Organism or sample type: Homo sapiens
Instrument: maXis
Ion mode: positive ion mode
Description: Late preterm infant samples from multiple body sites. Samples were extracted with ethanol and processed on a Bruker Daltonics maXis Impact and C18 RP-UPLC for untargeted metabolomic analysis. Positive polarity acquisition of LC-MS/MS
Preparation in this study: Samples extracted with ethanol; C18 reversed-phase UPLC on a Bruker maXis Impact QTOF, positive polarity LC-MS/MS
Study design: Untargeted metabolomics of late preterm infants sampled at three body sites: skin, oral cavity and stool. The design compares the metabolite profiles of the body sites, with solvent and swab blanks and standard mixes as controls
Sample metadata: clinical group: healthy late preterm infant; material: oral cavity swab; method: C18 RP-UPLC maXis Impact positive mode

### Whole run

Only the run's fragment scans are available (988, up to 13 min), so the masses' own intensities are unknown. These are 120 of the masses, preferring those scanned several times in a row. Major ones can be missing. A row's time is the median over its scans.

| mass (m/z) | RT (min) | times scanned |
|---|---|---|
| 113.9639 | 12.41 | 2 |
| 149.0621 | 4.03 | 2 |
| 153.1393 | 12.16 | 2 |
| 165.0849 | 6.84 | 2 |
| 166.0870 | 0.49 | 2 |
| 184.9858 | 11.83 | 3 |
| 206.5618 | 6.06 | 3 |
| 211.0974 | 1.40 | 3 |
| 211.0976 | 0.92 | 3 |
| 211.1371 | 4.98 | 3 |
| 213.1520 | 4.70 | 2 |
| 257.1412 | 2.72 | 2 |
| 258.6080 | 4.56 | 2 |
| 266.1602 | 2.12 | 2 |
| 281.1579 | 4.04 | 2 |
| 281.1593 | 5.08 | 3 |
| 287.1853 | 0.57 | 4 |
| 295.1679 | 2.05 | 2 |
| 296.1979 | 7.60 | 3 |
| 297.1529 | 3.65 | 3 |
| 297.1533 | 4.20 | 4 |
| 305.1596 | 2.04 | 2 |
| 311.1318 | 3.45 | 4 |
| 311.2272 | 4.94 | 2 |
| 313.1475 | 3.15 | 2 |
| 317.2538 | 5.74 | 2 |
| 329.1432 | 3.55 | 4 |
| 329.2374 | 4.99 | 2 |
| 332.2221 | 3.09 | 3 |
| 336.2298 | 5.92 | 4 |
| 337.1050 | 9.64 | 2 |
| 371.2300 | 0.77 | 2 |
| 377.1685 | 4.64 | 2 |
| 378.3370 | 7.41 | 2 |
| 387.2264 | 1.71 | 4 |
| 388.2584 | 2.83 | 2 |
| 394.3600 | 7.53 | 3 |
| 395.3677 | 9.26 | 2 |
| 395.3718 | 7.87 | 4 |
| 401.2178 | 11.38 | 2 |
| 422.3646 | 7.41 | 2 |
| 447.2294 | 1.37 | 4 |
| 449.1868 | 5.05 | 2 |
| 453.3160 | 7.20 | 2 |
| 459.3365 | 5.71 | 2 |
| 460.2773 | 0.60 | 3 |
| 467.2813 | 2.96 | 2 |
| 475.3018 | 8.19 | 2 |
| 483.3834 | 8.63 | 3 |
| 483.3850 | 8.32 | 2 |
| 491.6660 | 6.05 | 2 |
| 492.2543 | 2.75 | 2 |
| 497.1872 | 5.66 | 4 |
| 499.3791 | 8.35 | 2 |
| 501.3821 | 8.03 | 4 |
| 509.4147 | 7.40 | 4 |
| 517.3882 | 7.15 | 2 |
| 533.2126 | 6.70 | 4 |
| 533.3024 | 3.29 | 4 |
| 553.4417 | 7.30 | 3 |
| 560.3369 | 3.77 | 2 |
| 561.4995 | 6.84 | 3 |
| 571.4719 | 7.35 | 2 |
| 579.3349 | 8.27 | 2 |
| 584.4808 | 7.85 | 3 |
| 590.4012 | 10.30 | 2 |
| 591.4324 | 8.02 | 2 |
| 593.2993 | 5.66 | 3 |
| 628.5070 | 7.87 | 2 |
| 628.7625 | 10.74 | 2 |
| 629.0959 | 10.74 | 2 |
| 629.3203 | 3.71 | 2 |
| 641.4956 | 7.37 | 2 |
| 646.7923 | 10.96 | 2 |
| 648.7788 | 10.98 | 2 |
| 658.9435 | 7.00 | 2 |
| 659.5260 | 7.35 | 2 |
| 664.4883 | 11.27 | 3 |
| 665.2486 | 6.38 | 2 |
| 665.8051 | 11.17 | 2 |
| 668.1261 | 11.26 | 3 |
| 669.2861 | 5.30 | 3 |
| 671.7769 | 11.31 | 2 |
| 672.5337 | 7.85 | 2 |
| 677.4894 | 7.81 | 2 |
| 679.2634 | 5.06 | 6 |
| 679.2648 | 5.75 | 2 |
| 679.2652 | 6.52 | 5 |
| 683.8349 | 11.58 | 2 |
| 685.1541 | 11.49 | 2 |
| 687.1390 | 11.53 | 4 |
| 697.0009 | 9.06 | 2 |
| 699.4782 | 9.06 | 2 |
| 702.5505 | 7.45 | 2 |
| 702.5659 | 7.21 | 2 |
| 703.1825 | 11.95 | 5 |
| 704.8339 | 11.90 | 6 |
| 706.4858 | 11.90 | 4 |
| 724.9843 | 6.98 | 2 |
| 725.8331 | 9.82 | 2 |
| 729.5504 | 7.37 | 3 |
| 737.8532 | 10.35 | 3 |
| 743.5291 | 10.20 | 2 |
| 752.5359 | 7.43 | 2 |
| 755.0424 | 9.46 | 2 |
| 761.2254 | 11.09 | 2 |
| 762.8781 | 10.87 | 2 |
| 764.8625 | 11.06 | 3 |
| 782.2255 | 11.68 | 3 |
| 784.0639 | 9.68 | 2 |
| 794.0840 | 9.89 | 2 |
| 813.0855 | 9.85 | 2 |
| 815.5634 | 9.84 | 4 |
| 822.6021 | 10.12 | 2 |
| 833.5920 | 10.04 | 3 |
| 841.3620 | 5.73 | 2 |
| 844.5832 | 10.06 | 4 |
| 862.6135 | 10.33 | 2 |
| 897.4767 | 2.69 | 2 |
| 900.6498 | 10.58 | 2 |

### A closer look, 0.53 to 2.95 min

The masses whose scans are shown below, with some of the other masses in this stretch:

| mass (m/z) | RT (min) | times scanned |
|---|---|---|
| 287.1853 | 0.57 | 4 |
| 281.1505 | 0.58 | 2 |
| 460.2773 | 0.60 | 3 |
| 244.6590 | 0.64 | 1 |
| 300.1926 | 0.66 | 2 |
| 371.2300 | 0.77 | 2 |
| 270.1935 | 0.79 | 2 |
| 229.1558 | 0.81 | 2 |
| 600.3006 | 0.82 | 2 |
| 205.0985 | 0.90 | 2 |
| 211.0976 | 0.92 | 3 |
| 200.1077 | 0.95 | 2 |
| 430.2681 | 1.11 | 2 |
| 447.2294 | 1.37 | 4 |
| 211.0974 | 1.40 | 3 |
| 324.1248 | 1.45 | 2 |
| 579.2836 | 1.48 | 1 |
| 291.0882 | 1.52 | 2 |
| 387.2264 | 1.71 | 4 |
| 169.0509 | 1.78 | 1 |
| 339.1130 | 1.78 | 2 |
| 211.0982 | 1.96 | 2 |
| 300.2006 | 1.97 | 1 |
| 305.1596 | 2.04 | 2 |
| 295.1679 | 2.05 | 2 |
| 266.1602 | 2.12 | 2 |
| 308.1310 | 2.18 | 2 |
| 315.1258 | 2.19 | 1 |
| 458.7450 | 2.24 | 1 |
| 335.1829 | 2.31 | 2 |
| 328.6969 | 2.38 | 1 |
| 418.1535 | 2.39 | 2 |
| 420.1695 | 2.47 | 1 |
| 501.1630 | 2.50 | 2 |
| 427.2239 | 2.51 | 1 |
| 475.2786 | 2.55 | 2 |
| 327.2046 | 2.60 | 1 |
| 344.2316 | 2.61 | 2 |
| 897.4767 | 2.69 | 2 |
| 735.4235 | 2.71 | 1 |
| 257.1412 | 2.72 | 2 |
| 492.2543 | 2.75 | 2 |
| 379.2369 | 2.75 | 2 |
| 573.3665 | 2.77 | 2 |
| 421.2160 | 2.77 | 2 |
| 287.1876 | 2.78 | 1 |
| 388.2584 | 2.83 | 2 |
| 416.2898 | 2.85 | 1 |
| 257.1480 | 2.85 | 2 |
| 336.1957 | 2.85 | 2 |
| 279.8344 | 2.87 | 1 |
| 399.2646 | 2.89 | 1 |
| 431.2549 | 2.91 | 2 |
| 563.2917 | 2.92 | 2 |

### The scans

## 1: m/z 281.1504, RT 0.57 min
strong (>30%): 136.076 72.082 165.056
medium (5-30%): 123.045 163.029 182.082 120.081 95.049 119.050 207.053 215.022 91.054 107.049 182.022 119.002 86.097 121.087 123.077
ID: C14H21N2O4+; most likely C14H20N2O4 as [M+H]+. No structure assigned. Confidence 0.95. Class: Carboxylic acids and derivatives.
Peaks:
- 182.082: C9H12NO3+ (loss of C5H9NO)
- 165.056: C9H9O3+
- 136.076: C8H10NO+
- 123.077: C3H11N2O3+
- 123.045: C7H7O2+
- 121.087: C5H13O3+
- 120.081: C8H10N+
- 119.050: C8H7O+
- 107.049: C7H7O+
- 95.049: C6H7O+
- 91.054: C7H7+
- 86.097: C5H12N+
- 72.082: C4H10N+

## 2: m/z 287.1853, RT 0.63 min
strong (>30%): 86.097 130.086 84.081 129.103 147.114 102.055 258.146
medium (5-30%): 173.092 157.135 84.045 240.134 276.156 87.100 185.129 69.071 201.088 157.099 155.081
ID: Low-mass fragments fit 86.097 C5H12N+, 84.081 C5H10N+, 69.071 C5H9+.

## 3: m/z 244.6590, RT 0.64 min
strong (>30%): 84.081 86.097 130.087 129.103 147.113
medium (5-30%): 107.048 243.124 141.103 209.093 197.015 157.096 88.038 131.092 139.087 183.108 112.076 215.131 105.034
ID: No annotation.

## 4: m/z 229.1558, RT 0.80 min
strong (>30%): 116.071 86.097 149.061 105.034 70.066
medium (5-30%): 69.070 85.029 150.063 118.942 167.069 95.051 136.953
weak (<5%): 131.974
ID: C11H21N2O3+; most likely C11H20N2O3 as [M+H]+. No structure assigned. Confidence 0.86. Class: Carboxylic acids and derivatives.
Structure candidates for C11H20N2O3 [M+H]+, most likely first:
- H-Ile-Pro-OH, CCC(C)C(N)C(=O)N1CCCC1C(=O)O, p=0.31
- Leucylproline, CC(C)CC(N)C(=O)N1CCCC1C(=O)O, p=0.10
- something else, p=0.59
Peaks:
- 116.071: C5H10NO2+
- 105.034: C7H5O+
- 95.051: C6H7O+
- 86.097: C5H12N+
- 85.029: C4H5O2+
- 70.066: C4H8N+
- 69.070: C5H9+

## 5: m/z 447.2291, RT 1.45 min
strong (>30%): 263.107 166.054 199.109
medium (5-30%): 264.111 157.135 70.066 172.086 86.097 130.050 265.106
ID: Probably not a sample metabolite as such: magnesium adduct ion, MgC15H36N4O8Na+. Confidence 0.65.

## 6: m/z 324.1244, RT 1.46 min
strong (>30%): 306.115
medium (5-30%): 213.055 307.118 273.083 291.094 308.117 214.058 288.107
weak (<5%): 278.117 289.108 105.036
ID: Ion formula probably C19H18NO4+. Confidence 0.78.
Peaks:
- 306.115: C19H16NO3+ (loss of H2O)
- 278.117: C18H16NO2+ (loss of CH2O2)
- 213.055: C13H9O3+
- 105.036: C7H5O+

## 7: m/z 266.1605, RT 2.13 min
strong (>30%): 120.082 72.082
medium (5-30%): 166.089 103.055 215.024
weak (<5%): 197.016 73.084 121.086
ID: Formula candidates: C11H24NO6+, score 0.55. Assuming C11H24NO6+: assigned product ions: 166.089 C9H12NO2+, 120.082 C8H10N+, 103.055 C8H7+, 72.082 C4H10N+.

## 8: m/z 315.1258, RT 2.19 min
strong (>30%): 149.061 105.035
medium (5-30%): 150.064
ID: [M+H]+ of C18H18O5; probably Diethylene glycol dibenzoate, O=C(OCCOCCOC(=O)c1ccccc1)c1ccccc1 or a near isomer. Confidence 0.89.
Structure candidates for C18H18O5 [M+H]+, most likely first:
- Diethylene glycol dibenzoate, O=C(OCCOCCOC(=O)c1ccccc1)c1ccccc1, p=0.48
- something else, p=0.52
Peaks:
- 149.061: C9H9O2+
- 105.035: C7H5O+

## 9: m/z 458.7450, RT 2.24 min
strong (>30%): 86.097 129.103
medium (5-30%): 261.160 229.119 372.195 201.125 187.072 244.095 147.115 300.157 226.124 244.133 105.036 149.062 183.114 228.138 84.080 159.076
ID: Low-mass fragments fit 86.097 C5H12N+, 84.080 C5H10N+.

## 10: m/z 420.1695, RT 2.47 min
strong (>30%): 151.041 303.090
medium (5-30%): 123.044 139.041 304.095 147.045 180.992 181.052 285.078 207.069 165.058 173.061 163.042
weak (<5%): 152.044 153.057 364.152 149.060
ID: The ion is C21H26NO8+. A better scan would help confirm this. Confidence 0.91.
Peaks:
- 303.090: C16H15O6+
- 285.078: C16H13O5+
- 181.052: C9H9O4+
- 173.061: C11H9O2+
- 153.057: C8H9O3+
- 151.041: C8H7O3+
- 149.060: C9H9O2+
- 147.045: C9H7O2+
- 139.041: C7H7O3+
- 123.044: C7H7O2+

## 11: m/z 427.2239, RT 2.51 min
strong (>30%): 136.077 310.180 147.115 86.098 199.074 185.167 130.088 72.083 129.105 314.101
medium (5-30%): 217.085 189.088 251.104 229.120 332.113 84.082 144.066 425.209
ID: Formula candidates: C24H31N2O5+, score 0.14. Low-mass fragments fit 129.105 C6H13N2O+, 86.098 C5H12N+, 84.082 C5H10N+, 72.083 C4H10N+.

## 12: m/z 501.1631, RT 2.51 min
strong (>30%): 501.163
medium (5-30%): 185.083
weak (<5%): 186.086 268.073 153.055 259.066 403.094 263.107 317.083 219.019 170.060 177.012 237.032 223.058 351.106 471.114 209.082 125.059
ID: [M+Na]+ of C20H30O13; a weak lead is Kelampayoside A, COc1cc(OC2OC(COC3OCC(O)(CO)C3O)C(O)C(O)C2O)cc(OC)c1OC or something close to it. A better scan would help confirm this. Confidence 0.57.
Peaks:
- 501.163: C20H30NaO13+ precursor
- 471.114: C18H24NaO13+ (loss of C2H6)
- 317.083: C11H18NaO9+
- 259.066: C7H15O10+
- 223.058: C9H12NaO5+
- 209.082: C11H13O4+
- 185.083: C9H13O4+

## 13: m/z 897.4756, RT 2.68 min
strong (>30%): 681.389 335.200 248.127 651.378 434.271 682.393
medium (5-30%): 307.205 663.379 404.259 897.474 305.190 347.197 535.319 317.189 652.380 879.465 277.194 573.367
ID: Neutral losses: H2O to 879.465, C12H20O10 to 573.367.

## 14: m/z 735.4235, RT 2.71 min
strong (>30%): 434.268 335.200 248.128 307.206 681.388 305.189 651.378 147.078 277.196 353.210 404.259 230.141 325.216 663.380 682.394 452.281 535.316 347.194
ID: Ion formula probably C32H59N6O13+. Confidence 0.53.
Peaks:
- 681.388: C32H53N6O10+ (loss of 3 H2O)
- 452.281: C23H38N3O6+
- 434.268: C23H36N3O5+
- 147.078: C5H11N2O3+

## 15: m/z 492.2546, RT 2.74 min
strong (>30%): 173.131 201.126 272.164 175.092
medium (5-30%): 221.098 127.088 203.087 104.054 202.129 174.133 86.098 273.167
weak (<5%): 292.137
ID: C20H38N5O7S+; most likely C20H37N5O7S as [M+H]+. No structure assigned. A better scan would help confirm this. Confidence 0.75.
Peaks:
- 292.137: C11H22N3O4S+
- 201.126: C9H17N2O3+
- 175.092: C7H15N2OS+
- 173.131: C8H17N2O2+
- 127.088: C6H11N2O+
- 104.054: C4H10NS+
- 86.098: C5H12N+

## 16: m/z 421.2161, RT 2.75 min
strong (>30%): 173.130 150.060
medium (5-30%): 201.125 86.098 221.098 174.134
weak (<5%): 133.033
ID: C17H33N4O6S+; most likely C17H32N4O6S as [M+H]+. No structure assigned. Confidence 0.87. Class: Polypeptides. A better scan would help confirm this.
Peaks:
- 201.125: C9H17N2O3+
- 173.130: C8H17N2O2+
- 150.060: C5H12NO2S+
- 133.033: C5H9O2S+
- 86.098: C5H12N+

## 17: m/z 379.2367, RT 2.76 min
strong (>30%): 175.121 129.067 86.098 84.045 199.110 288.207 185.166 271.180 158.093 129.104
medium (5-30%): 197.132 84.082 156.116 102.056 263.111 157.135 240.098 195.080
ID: Low-mass fragments fit 102.056 C4H8NO2+, 86.098 C5H12N+, 84.082 C5H10N+.

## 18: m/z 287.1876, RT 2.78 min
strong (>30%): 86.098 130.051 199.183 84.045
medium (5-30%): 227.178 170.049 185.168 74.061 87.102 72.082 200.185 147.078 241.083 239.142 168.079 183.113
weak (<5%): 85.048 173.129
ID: Formula candidates: C16H23N4O+, score 0.31. Low-mass fragments fit 86.098 C5H12N+, 74.061 C3H8NO+, 72.082 C4H10N+.

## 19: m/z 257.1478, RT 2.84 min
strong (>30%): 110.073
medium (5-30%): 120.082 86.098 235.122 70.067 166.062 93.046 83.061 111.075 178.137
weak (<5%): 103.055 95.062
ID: Formula candidates: C12H21N2O4+, score 0.10. Low-mass fragments fit 86.098 C5H12N+, 70.067 C4H8N+.

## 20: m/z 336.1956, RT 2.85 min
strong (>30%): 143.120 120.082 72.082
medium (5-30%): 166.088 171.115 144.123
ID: [M+H]+ of C17H25N3O4; a weak lead is Ala-Val-Phe, CC(N)C(=O)NC(C(=O)NC(Cc1ccccc1)C(=O)O)C(C)C or something close to it. Confidence 0.53. Class: Polypeptides.
Structure candidates for C17H25N3O4 [M+H]+, most likely first:
- Ala-Val-Phe, CC(N)C(=O)NC(C(=O)NC(Cc1ccccc1)C(=O)O)C(C)C, p=0.25
- Val-Ala-Phe, CC(NC(=O)C(N)C(C)C)C(=O)NC(Cc1ccccc1)C(=O)O, p=0.07
- something else, p=0.68
Peaks:
- 171.115: C8H15N2O2+
- 166.088: C9H12NO2+
- 143.120: C7H15N2O+
- 120.082: C8H10N+
- 72.082: C4H10N+

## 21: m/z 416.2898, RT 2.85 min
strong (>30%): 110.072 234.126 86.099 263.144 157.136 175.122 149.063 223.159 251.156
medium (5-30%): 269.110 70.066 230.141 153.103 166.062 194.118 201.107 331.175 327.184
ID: Ion formula probably C18H42NO9+. A better scan would help confirm this. Much of the strong signal is not assigned to this ion.

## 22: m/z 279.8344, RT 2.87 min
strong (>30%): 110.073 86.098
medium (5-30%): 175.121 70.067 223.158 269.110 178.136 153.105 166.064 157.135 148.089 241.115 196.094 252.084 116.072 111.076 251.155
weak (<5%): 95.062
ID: Low-mass fragments fit 70.067 C4H8N+.

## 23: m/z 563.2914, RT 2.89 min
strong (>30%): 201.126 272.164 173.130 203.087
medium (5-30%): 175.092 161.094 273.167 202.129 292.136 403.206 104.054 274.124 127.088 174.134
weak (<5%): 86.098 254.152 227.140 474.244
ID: C23H43N6O8S+; most likely C23H42N6O8S as [M+H]+. No structure assigned. Confidence 0.90. Class: Polypeptides. A better scan would help confirm this.
Peaks:
- 474.244: C20H36N5O6S+ (loss of C3H7NO2)
- 227.140: C11H19N2O3+
- 201.126: C9H17N2O3+
- 175.092: C7H15N2OS+
- 173.130: C8H17N2O2+
- 161.094: C6H13N2O3+
- 127.088: C6H11N2O+
- 104.054: C4H10NS+
- 86.098: C5H12N+

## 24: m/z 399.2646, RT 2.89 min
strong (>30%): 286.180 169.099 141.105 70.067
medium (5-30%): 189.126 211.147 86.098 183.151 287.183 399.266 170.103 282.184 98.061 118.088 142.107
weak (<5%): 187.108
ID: C19H35N4O5+; most likely C19H34N4O5 as [M+H]+. No structure assigned. Confidence 0.83. Class: Polypeptides. A better scan would help confirm this.
Structure candidates for C19H34N4O5 [M+H]+, most likely first:
- CCC(C)C(N)C(=O)N1CCCC1C(=O)NC(C)C(=O)NC(C(=O)O)C(C)C (in silico), p=0.10
- CC(C)CC(N)C(=O)N1CCCC1C(=O)NC(C)C(=O)NC(C(=O)O)C(C)C (in silico), p=0.03
- something else, p=0.87
Peaks:
- 399.266: C19H35N4O5+ precursor
- 282.184: C14H24N3O3+
- 187.108: C8H15N2O3+
- 183.151: C10H19N2O+
- 169.099: C8H13N2O2+
- 141.105: C7H13N2O+
- 118.088: C5H12NO2+
- 98.061: C5H8NO+
- 86.098: C5H12N+
- 70.067: C4H8N+

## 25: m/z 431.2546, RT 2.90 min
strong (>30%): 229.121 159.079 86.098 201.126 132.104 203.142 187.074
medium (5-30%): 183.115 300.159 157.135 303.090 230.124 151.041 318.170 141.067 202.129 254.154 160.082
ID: C19H35N4O7+; most likely C19H34N4O7 as [M+H]+. No structure assigned. A better scan would help confirm this. Confidence 0.84.
Peaks:
- 203.142: C9H19N2O3+
- 201.126: C9H17N2O3+
- 187.074: C7H11N2O4+
- 183.115: C9H15N2O2+
- 159.079: C6H11N2O3+
- 157.135: C8H17N2O+
- 151.041: C8H7O3+
- 141.067: C6H9N2O2+
- 132.104: C6H14NO2+
- 86.098: C5H12N+

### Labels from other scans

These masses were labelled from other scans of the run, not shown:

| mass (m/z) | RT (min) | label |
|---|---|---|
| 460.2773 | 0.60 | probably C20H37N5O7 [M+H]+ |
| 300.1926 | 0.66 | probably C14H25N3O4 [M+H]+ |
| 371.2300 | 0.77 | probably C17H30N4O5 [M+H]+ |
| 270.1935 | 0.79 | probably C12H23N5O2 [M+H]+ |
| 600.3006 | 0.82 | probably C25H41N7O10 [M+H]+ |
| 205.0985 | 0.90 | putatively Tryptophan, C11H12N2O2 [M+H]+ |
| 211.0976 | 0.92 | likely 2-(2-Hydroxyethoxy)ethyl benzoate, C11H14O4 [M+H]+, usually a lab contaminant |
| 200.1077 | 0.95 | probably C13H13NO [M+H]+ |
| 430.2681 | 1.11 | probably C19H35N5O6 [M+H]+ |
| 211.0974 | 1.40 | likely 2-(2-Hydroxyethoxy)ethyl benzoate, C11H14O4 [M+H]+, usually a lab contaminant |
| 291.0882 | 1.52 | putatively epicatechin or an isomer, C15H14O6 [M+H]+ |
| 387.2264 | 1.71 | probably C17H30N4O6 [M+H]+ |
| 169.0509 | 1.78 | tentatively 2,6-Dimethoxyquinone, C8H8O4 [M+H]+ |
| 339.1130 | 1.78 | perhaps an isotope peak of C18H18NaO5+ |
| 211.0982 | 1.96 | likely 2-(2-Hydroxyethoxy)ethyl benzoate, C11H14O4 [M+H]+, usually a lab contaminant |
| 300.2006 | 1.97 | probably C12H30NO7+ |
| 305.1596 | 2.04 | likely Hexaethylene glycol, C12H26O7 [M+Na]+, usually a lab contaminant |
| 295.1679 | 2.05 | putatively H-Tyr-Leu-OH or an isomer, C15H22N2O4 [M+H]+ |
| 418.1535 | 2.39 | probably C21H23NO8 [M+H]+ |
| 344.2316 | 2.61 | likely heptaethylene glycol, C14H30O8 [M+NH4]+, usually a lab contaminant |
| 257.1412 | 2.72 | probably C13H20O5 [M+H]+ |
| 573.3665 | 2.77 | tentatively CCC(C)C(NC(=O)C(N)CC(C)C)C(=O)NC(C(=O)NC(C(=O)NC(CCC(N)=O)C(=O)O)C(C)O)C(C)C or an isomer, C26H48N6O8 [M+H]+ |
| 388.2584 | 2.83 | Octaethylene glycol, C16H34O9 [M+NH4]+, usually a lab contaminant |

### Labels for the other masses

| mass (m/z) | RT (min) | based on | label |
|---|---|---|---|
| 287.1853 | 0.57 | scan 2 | unassigned |
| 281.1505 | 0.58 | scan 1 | probably C14H20N2O4 [M+H]+ |
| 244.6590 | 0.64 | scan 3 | unassigned |
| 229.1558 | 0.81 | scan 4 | probably C11H20N2O3 [M+H]+ |
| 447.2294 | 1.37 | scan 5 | probably a magnesium adduct ion |
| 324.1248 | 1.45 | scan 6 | tentatively C19H18NO4+ |
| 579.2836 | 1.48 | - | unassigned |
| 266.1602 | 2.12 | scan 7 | unassigned |
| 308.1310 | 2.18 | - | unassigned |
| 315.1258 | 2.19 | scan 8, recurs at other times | likely Diethylene glycol dibenzoate or an isomer, C18H18O5 [M+H]+, usually a lab contaminant (perhaps background, or a peak's tail) |
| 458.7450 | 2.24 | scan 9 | unassigned |
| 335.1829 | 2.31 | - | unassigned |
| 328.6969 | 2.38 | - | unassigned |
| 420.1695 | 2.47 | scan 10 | probably C21H26NO8+ |
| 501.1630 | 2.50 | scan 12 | tentatively Kelampayoside A or an isomer, C20H30O13 [M+Na]+ |
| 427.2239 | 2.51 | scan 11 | unassigned |
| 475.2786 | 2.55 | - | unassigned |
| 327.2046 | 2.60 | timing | probably [M+H]+ of the molecule that gives 344.2316 (likely heptaethylene glycol), usually a lab contaminant |
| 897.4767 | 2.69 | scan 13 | unassigned |
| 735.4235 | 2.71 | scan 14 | tentatively C32H59N6O13+ |
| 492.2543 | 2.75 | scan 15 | probably C20H37N5O7S [M+H]+ |
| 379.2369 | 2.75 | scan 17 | unassigned |
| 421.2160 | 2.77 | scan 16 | probably C17H32N4O6S [M+H]+ |
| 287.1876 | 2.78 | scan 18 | unassigned |
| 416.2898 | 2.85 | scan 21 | tentatively C18H42NO9+ (the spectrum may be mixed) |
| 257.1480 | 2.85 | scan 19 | unassigned |
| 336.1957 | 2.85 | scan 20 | tentatively Ala-Val-Phe or an isomer, C17H25N3O4 [M+H]+ |
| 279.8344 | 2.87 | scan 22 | unassigned |
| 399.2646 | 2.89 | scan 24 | probably C19H34N4O5 [M+H]+ |
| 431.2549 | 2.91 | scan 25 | probably C19H34N4O7 [M+H]+ |
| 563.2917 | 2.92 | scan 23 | probably C23H42N6O8S [M+H]+ |

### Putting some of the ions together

- At 2.61 min, 2 masses probably come from one molecule, likely heptaethylene glycol (C14H30O8), usually a lab contaminant: 344.2316 [M+NH4]+ and 327.2046 [M+H]+.